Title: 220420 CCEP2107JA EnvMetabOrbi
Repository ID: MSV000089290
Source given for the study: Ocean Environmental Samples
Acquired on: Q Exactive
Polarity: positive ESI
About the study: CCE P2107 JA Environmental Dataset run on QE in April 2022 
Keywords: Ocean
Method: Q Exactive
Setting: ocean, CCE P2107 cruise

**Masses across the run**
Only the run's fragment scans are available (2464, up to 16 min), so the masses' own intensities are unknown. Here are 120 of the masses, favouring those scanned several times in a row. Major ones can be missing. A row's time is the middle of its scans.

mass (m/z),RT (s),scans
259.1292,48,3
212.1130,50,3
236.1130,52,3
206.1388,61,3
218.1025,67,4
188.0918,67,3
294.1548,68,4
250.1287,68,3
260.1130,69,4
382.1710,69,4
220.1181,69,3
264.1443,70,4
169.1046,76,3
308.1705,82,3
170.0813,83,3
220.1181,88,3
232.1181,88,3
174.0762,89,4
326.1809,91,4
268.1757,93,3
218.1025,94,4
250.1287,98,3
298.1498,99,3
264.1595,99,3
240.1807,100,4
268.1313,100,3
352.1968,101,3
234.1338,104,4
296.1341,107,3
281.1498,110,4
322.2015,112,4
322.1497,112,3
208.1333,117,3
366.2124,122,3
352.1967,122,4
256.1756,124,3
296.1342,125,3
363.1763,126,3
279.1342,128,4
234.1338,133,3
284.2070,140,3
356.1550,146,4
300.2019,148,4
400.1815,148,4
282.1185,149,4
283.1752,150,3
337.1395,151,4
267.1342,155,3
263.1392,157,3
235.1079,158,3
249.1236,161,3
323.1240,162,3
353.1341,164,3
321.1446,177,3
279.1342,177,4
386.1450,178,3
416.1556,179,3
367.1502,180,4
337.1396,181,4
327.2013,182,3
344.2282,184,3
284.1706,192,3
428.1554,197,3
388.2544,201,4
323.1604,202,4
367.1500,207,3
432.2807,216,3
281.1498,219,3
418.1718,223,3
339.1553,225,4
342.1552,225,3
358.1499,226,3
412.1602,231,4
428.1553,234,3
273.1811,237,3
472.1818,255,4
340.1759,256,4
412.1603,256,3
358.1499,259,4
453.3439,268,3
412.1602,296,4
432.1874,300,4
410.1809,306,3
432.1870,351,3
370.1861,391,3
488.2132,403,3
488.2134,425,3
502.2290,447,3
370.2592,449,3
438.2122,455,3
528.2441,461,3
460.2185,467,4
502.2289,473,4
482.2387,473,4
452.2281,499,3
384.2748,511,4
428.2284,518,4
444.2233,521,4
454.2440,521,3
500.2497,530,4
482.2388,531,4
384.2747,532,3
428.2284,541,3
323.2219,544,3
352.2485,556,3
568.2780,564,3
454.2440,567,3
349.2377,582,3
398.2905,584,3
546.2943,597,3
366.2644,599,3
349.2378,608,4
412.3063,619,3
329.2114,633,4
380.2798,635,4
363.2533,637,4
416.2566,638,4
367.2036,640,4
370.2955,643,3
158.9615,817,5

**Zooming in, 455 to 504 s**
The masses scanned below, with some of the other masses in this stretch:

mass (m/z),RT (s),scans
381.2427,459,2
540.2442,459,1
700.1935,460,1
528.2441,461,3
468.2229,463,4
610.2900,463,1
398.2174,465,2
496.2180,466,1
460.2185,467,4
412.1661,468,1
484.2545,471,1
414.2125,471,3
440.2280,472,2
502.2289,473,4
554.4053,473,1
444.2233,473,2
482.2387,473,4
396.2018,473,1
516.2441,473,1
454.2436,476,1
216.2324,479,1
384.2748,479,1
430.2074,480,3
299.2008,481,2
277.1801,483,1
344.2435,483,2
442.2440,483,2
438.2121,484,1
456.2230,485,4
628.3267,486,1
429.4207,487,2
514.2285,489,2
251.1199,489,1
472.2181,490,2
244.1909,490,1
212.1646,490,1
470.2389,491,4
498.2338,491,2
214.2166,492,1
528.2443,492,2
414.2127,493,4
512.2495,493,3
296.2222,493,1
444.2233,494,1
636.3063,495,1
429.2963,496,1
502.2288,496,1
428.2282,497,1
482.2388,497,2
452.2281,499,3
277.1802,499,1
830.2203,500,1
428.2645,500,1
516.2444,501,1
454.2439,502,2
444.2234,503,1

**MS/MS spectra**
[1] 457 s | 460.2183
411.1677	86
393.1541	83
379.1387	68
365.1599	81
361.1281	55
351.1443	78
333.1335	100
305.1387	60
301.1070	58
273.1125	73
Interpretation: Ion C21H34NO10+, likely [M+NH4]+ of C21H30O10; structure open.

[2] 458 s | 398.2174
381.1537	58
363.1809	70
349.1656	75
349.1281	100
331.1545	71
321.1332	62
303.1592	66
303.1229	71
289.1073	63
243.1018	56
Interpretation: Neutral losses: H2O + NH3 to 363.1809. Ion C20H32NO7+, likely [M+NH4]+ of C20H28O7; structure open.

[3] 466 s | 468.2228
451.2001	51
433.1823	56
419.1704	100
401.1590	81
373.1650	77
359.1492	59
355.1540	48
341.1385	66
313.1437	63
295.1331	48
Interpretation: Ion C23H34NO9+, likely [M+NH4]+ of C23H30O9; structure open.

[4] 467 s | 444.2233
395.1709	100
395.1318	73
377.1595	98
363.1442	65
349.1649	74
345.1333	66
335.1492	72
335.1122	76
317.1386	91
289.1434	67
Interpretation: Assigned product ions: 395.1709 C20H27O8+, 377.1595 C20H25O7+. Ion C21H34NO9+, likely [M+NH4]+ of C21H30O9; structure open.

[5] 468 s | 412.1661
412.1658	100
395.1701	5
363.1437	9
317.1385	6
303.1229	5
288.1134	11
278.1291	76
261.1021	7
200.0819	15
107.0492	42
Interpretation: C25H21N3O3, [M+H]+: Coelenteramide or an isomer (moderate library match). OC(Cc1ccc(O)cc1)=Nc1ncc(-c2ccc(O)cc2)nc1Cc1ccccc1

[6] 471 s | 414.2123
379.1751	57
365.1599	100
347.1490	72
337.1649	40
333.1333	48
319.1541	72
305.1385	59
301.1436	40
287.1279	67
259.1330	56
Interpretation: Ion C20H32NO8+, likely [M+NH4]+ of C20H28O8; structure open.

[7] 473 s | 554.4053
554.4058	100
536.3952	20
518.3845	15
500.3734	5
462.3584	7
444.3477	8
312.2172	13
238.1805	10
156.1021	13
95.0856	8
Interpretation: Peaks explained: 536.3952 C31H54NO6+, 518.3845 C31H52NO5+. Ion C31H56NO7+, likely [M+H]+ of C31H55NO7; structure open.

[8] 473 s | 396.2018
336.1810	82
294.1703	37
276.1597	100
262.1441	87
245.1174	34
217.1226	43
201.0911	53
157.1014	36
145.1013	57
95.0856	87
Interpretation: Assigned ions: 336.1810 C18H26NO5+, 276.1597 C16H22NO3+, 262.1441 C15H20NO3+, 201.0911 C13H13O2+, 145.1013 C11H13+, 95.0856 C7H11+. The ion is C20H30NO7+. Likely class: Carboxylic acids and derivatives.

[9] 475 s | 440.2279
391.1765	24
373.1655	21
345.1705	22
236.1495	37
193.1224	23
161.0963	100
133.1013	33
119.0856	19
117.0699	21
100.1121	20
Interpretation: The ion is C22H34NO8+.

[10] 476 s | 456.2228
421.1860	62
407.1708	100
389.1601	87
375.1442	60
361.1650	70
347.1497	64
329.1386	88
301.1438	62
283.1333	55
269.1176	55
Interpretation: Ion C22H34NO9+, likely [M+NH4]+ of C22H30O9; structure open.

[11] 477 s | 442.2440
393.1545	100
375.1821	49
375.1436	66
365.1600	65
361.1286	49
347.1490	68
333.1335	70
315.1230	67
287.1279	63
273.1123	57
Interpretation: The ion is C22H36NO8+. This scan alone may not settle the call. Much of the strong signal is not assigned to this ion.

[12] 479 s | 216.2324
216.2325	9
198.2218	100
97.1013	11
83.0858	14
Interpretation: Neutral losses: H2O to 198.2218. A weak lead: SPB 13:0;O, C13H29NO, [M+H]+.

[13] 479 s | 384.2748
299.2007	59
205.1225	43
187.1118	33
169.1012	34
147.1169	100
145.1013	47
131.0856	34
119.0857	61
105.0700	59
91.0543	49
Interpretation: The ion is C21H38NO5+.

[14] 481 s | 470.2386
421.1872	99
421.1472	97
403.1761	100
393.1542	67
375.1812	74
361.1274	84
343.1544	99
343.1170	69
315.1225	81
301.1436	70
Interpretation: Ion C23H36NO9+, likely [M+NH4]+ of C23H32O9; structure open.

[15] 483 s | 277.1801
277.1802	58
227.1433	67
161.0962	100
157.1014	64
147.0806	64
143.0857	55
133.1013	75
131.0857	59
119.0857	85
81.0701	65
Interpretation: Assigned ions: 227.1433 C16H19O+, 161.0962 C11H13O+, 133.1013 C10H13+, 119.0857 C9H11+. The ion is C17H25O3+.

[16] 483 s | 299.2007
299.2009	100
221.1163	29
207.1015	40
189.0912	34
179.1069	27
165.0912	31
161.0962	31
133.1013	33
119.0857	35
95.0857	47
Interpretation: The ion is C20H27O2+.

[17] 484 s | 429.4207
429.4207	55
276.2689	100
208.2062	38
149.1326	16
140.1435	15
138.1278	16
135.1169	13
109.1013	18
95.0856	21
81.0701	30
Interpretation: Fragments: 276.2689 C19H34N+, 208.2062 C14H26N+, 149.1326 C11H17+, 109.1013 C8H13+, 95.0856 C7H11+, 81.0701 C6H9+. [M+H]+ of C29H52N2; a weak lead is CC(C)=CCNCCCCN(CC=C(C)C)CC1C(C)=CCC2C(C)(C)CCCC12C or something close to it.
Ranked candidates for C29H52N2 [M+H]+:
CC(C)=CCNCCCCN(CC=C(C)C)CC1C(C)=CCC2C(C)(C)CCCC12C: 0.19
CC(C)=CCCC(C)=CCCC(C)=CCNCCCCNCC=C(C)CCC=C(C)C (in silico): 0.10
not listed: 0.71

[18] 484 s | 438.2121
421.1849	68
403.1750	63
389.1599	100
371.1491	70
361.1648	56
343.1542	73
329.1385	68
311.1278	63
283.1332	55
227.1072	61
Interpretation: Peaks explained: 389.1599 C21H25O7+, 371.1491 C21H23O6+, 343.1542 C20H23O5+. Ion C22H32NO8+, likely [M+NH4]+ of C22H28O8; structure open.

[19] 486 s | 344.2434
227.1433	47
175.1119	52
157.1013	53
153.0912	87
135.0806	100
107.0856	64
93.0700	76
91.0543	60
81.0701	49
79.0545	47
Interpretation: Assigned ions: 153.0912 C9H13O2+, 135.0806 C9H11O+, 107.0856 C8H11+, 93.0700 C7H9+. The ion is C18H34NO5+.

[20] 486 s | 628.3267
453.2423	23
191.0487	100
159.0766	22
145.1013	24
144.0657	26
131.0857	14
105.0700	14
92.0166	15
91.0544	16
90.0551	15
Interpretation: By mass alone: 159.0766 C6H11N2O3+, 145.1013 C11H13+, 144.0657 C6H10NO3+, 91.0544 C7H7+, 90.0551 C3H8NO2+. Candidate ion formulas, none certain: C30H50N3O9S+ 0.62. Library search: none.

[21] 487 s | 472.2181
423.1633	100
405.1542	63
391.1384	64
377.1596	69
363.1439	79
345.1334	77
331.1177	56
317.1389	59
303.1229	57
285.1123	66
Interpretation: Ion C22H34NO10+, likely [M+NH4]+ of C22H30O10; structure open.

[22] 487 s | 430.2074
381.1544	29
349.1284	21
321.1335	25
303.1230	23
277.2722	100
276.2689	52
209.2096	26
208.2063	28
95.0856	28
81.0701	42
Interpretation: The ion is C20H32NO9+. This scan alone may not settle the call.

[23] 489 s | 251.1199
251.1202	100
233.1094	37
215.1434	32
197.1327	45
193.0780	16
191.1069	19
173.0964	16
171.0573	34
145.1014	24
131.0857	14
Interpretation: Neutral losses: H2O to 233.1094, HCl to 215.1434. Candidate ion formulas, none certain: C15H20ClO+ 0.74. If C15H20ClO+: fragment formulas: 233.1094 C15H18Cl+, 197.1327 C15H17+, 171.0573 C9H12ClO+. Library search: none. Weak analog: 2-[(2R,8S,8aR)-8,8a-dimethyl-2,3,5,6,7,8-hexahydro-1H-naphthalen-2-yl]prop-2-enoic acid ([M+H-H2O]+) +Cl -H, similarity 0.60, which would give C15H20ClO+.

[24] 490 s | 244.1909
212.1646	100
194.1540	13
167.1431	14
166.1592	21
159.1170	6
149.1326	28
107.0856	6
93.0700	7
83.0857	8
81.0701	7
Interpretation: Ion C13H26NO3+, likely [M+H]+ of C13H25NO3; structure open. Likely class: Fatty Acyls.

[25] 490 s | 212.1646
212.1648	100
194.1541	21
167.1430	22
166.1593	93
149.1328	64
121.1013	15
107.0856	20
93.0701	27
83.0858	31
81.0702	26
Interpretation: Assigned product ions: 166.1593 C11H20N+, 149.1328 C11H17+. The ion is C12H22NO2+.

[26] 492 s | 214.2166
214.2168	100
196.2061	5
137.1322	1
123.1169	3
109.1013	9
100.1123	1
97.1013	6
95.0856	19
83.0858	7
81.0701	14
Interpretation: Ion C13H28NO+, likely [M+H]+ of C13H27NO; structure open.
Ranked candidates for C13H27NO [M+H]+:
2-aminotridec-4-en-1-ol, CCCCCCCCC=CCC(N)CO: 0.23
13-aminotridecan-2-one, CC(=O)CCCCCCCCCCCN: 0.13
11-(oxiran-2-yl)undecan-1-amine, NCCCCCCCCCCCC1CO1: 0.08
not listed: 0.56

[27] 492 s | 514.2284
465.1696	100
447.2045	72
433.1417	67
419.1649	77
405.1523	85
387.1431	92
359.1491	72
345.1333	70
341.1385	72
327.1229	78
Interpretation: Ion C24H36NO11+, likely [M+NH4]+ of C24H32O11; structure open.

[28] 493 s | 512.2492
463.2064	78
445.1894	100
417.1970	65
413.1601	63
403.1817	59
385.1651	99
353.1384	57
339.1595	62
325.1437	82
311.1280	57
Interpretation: The ion is C25H38NO10+. This scan alone may not settle the call.

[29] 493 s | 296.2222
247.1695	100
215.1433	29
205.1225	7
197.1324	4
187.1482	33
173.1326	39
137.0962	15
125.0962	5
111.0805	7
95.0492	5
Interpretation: Ion C17H30NO3+, likely [M+NH4]+ of C17H26O3; structure open.

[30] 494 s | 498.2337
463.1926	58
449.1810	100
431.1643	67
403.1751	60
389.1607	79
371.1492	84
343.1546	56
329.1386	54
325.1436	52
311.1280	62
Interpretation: Peaks explained: 449.1810 C23H29O9+, 371.1492 C21H23O6+. Ion C24H36NO10+, likely [M+NH4]+ of C24H32O10; structure open.

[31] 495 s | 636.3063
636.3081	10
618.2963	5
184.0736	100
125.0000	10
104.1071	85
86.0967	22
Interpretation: By mass alone: 104.1071 C5H14NO+, 86.0967 C5H12N+. Candidate ion formulas, none certain: C34H48NNaO7P+ 0.26. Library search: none.

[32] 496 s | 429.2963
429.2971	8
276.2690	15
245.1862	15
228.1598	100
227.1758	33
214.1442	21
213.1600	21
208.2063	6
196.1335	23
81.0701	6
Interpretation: Ion C22H41N2O6+, likely [M+H]+ of C22H40N2O6; structure open. Likely class: Fatty Acyls.

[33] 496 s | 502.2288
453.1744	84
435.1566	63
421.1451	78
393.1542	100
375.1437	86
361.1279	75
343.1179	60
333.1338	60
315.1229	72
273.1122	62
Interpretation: Probably not a sample metabolite as such: calcium adduct ion, CaC18H39N4O8Na+.

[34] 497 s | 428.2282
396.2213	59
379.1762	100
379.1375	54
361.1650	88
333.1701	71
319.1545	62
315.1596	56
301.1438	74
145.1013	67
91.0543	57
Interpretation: Ion C21H34NO8+, likely [M+NH4]+ of C21H30O8; structure open.

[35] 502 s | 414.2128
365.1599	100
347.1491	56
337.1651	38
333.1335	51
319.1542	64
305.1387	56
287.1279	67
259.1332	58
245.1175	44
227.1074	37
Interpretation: Ion C20H32NO8+, likely [M+NH4]+ of C20H28O8; structure open.

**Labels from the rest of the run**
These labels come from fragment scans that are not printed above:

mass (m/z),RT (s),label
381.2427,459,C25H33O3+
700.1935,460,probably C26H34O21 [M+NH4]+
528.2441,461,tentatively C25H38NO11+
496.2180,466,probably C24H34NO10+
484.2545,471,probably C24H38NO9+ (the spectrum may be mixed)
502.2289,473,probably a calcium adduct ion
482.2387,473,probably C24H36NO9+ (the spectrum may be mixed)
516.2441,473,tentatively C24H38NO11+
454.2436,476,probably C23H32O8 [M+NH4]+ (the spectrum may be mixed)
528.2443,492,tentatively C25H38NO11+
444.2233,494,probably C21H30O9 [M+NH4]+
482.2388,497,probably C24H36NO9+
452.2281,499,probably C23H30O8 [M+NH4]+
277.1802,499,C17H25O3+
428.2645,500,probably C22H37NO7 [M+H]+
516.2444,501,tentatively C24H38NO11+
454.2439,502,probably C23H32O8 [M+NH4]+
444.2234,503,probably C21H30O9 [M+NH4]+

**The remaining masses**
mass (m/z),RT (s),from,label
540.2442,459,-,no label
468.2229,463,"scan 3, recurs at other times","probably C23H30O9 [M+NH4]+ (perhaps background, or a peak's tail)"
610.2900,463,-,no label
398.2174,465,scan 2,probably C20H28O7 [M+NH4]+
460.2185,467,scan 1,probably C21H30O10 [M+NH4]+
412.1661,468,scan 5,"tentatively Coelenteramide or an isomer, C25H21N3O3 [M+H]+"
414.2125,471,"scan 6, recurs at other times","probably C20H28O8 [M+NH4]+ (perhaps background, or a peak's tail)"
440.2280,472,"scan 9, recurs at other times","C22H34NO8+ (perhaps background, or a peak's tail)"
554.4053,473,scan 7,probably C31H55NO7 [M+H]+
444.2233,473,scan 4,probably C21H30O9 [M+NH4]+
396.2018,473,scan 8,C20H30NO7+
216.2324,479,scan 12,"tentatively SPB 13:0;O, C13H29NO [M+H]+"
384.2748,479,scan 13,C21H38NO5+
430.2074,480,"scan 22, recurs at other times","probably C20H32NO9+ (perhaps background, or a peak's tail)"
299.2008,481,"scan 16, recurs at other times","C20H27O2+ (perhaps background, or a peak's tail)"
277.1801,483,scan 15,C17H25O3+
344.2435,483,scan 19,C18H34NO5+
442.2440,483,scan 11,probably C22H36NO8+ (the spectrum may be mixed)
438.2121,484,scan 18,probably C22H28O8 [M+NH4]+
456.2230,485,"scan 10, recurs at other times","probably C22H30O9 [M+NH4]+ (perhaps background, or a peak's tail)"
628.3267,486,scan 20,no label
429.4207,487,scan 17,"tentatively CC(C)=CCNCCCCN(CC=C(C)C)CC1C(C)=CCC2C(C)(C)CCCC12C or an isomer, C29H52N2 [M+H]+"
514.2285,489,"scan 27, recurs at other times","probably C24H32O11 [M+NH4]+ (perhaps background, or a peak's tail)"
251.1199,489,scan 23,no label
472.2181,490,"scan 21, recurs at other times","probably C22H30O10 [M+NH4]+ (perhaps background, or a peak's tail)"
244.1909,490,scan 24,probably C13H25NO3 [M+H]+
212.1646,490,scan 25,C12H22NO2+
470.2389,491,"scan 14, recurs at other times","probably C23H32O9 [M+NH4]+ (perhaps background, or a peak's tail)"
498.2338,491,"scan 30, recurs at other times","probably C24H32O10 [M+NH4]+ (perhaps background, or a peak's tail)"
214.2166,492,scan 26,probably C13H27NO [M+H]+
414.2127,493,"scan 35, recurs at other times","probably C20H28O8 [M+NH4]+ (perhaps background, or a peak's tail)"
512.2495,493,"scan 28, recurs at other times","probably C25H38NO10+ (perhaps background, or a peak's tail)"
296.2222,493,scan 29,probably C17H26O3 [M+NH4]+
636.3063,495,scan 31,no label
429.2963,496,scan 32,probably C22H40N2O6 [M+H]+
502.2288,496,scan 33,probably a calcium adduct ion
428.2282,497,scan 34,probably C21H30O8 [M+NH4]+
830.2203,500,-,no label